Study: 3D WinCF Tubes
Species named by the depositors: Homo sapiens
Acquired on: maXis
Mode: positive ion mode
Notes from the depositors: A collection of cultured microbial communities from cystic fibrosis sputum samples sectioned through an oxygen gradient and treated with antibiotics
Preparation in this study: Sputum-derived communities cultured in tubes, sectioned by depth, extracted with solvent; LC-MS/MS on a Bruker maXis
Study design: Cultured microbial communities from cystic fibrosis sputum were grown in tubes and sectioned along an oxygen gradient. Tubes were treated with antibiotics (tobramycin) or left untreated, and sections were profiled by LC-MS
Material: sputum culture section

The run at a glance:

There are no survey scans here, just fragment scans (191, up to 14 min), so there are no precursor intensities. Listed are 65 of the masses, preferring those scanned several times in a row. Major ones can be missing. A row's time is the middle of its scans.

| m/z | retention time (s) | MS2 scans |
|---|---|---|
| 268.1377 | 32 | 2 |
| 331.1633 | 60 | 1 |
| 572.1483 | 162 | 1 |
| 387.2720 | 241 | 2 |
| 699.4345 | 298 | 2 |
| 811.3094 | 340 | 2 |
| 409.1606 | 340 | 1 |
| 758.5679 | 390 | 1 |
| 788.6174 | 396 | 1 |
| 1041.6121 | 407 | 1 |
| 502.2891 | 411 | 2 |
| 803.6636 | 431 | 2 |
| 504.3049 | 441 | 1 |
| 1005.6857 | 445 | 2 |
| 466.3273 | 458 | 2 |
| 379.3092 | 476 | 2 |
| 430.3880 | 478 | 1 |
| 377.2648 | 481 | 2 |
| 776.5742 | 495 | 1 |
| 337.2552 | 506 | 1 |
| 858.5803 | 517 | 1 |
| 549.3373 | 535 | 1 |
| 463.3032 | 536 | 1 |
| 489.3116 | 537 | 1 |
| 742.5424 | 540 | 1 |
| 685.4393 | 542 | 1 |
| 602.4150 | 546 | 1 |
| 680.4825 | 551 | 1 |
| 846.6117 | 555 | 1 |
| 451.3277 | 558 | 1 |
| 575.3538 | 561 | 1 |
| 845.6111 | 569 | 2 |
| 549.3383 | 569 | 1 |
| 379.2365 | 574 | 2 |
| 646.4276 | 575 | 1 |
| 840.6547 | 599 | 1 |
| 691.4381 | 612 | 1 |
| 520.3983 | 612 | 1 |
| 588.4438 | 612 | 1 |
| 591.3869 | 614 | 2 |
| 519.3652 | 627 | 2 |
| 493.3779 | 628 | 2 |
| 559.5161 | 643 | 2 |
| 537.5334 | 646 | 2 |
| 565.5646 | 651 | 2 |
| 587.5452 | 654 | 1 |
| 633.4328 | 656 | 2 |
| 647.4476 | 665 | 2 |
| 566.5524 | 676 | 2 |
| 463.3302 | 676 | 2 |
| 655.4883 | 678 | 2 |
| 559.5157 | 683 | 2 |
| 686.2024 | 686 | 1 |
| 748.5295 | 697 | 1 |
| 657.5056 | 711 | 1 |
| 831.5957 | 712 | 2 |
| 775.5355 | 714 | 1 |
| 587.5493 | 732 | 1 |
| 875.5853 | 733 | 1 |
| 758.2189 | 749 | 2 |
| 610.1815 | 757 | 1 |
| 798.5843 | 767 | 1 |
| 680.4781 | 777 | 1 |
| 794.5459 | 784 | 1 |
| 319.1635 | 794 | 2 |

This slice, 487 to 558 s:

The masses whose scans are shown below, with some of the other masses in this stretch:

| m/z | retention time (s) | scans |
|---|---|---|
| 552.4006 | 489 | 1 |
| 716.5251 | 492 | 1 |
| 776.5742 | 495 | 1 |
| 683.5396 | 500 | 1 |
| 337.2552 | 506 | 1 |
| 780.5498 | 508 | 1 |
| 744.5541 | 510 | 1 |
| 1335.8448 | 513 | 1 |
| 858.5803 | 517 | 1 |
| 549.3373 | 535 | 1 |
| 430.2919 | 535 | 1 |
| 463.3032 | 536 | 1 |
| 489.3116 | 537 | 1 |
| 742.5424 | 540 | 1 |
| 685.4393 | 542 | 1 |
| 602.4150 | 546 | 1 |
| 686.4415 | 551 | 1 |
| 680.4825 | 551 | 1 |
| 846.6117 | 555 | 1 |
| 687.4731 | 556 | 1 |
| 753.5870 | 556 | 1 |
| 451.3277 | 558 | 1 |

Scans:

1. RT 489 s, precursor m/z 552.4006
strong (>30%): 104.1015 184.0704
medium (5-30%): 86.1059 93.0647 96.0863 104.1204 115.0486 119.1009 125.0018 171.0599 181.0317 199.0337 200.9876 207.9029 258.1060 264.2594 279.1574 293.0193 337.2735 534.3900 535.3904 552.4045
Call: Ion formula C28H59NO7P+; adduct and structure open. This scan alone may not settle the call.

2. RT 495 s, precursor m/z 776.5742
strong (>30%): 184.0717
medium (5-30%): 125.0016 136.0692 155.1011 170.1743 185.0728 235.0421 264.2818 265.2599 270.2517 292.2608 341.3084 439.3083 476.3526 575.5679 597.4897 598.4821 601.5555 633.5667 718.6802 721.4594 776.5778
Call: A weak lead: PC 34:1;O, C42H82NO9P, [M+H]+.
Peaks:
- 292.2608 = C19H34NO+
- 597.4897 = C39H65O4+
- 598.4821 = C31H69NO7P+
- 601.5555 = C40H73O3+
- 776.5778 = C42H83NO9P+ (precursor)

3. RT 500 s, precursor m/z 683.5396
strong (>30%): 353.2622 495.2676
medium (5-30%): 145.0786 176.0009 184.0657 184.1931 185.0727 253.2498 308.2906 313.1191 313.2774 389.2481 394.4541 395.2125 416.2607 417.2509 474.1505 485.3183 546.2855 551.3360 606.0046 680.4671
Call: Ion formula probably C38H76NaO8+. This scan alone may not settle the call. Some main peaks are unassigned, so the spectrum may be mixed.

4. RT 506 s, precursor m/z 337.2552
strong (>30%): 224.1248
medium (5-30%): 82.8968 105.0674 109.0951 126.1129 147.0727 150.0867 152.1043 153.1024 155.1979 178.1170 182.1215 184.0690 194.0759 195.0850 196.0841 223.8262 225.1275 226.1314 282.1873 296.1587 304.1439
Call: Ion formula probably C20H34NO3+. What was isolated is the M+1 isotope of that ion.

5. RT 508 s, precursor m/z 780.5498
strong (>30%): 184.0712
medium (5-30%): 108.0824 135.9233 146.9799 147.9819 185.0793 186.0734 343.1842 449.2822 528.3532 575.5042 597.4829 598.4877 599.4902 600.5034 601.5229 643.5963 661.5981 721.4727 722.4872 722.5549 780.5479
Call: Ion C44H79NO8P+, likely [M+H]+ of C44H78NO8P; structure open.
Peaks:
- 185.0793 = C9H13O4+
- 343.1842 = C14H32O7P+
- 449.2822 = C26H42O4P+
- 643.5963 = C43H79O3+
- 721.4727 = C41H70O8P+
- 780.5479 = C44H79NO8P+ (precursor)

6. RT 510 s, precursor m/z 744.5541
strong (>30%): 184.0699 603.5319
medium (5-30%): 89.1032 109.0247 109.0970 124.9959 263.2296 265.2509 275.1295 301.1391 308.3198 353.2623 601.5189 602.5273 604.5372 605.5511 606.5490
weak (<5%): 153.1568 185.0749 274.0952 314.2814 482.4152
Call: Ion formula C41H79NO8P+; adduct and structure open.

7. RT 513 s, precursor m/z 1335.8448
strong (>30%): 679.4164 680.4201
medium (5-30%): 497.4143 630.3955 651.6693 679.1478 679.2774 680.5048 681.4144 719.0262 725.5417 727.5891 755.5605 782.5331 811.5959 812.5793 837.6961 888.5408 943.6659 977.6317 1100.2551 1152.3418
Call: Ion formula probably C78H120NaO16+. Another ion of the same compound would help confirm this. Some main peaks are unassigned, so the spectrum may be mixed.

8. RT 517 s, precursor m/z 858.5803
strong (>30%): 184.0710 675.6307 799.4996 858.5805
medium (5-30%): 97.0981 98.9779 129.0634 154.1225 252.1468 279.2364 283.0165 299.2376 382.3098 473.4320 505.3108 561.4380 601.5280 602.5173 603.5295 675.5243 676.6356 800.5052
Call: Ion formula probably C46H85NO11P+. This scan alone may not settle the call.
Peaks:
- 154.1225 = C9H16NO+
- 299.2376 = C21H31O+
- 473.4320 = C32H57O2+
- 675.6307 = C44H83O4+
- 800.5052 = C42H75NO11P+
- 858.5805 = C46H85NO11P+ (precursor)

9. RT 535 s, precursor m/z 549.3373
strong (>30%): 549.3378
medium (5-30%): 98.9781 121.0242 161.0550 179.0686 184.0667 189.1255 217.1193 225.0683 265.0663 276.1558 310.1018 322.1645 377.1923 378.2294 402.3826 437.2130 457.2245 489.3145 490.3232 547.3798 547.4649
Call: Ion formula C29H50NaO8+; adduct and structure open. This scan alone may not settle the call.

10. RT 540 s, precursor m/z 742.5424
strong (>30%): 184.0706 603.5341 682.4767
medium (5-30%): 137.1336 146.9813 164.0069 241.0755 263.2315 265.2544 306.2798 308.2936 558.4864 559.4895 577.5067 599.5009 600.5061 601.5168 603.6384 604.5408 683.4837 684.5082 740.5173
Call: Ion formula probably C41H77NO8P+. Class: Glycerophospholipids.
Peaks:
- 306.2798 = C20H36NO+
- 308.2936 = C20H38NO+
- 558.4864 = C36H64NO3+
- 599.5009 = C39H67O4+
- 600.5061 = C35H71NO4P+
- 601.5168 = C39H69O4+
- 603.5341 = C39H71O4+
- 682.4767 = C38H69NO7P+

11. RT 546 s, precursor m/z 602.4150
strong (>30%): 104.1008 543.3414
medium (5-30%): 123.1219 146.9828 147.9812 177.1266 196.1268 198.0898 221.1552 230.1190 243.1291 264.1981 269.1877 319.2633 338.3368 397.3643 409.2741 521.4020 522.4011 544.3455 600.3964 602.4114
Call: Ion formula probably C30H62NNaO7P+.
Peaks:
- 146.9828 = C4H4O4P+
- 177.1266 = C12H17O+
- 319.2633 = C21H35O2+
- 397.3643 = C25H49O3+
- 522.4011 = C29H58NNaO3P+
- 543.3414 = C27H53NaO7P+
- 602.4114 = C30H62NNaO7P+ (precursor)

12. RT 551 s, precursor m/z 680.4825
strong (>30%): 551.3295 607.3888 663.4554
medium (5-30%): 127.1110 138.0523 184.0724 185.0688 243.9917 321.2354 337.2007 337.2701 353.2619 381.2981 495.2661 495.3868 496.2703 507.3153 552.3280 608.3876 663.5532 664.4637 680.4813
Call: Ion formula probably C42H67NO4P+. This scan alone may not settle the call.
Peaks:
- 127.1110 = C8H15O+
- 495.2661 = C30H40O4P+
- 551.3295 = C34H48O4P+
- 607.3888 = C38H56O4P+
- 608.3876 = C37H55NO4P+
- 663.4554 = C42H64O4P+
- 680.4813 = C42H67NO4P+ (precursor)

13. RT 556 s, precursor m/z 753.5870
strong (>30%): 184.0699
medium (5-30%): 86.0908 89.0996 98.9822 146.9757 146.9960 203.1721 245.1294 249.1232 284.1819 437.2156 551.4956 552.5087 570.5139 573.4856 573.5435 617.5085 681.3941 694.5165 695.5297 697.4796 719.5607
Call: Ion formula probably C43H82N2O6P+.

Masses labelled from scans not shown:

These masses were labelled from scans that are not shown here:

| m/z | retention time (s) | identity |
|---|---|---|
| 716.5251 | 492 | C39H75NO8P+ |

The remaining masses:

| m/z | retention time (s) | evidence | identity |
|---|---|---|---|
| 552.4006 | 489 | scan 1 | probably C28H59NO7P+ |
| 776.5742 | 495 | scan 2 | tentatively PC 34:1;O, C42H82NO9P [M+H]+ |
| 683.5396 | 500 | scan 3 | tentatively C38H76NaO8+ (the spectrum may be mixed) |
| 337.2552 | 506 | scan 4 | perhaps an isotope peak of C20H34NO3+ |
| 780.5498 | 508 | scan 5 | probably C44H78NO8P [M+H]+ |
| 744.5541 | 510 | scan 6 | probably C41H79NO8P+ |
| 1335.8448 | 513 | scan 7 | tentatively C78H120NaO16+ (the spectrum may be mixed) |
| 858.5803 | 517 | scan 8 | tentatively C46H85NO11P+ |
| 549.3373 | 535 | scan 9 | probably C29H50NaO8+ |
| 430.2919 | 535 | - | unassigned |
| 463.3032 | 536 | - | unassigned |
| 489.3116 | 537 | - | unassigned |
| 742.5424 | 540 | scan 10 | tentatively C41H77NO8P+ |
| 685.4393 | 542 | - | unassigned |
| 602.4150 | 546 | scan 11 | tentatively C30H62NNaO7P+ |
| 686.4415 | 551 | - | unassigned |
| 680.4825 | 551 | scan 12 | tentatively C42H67NO4P+ |
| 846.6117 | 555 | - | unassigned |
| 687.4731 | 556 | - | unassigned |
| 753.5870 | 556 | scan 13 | tentatively C43H82N2O6P+ |
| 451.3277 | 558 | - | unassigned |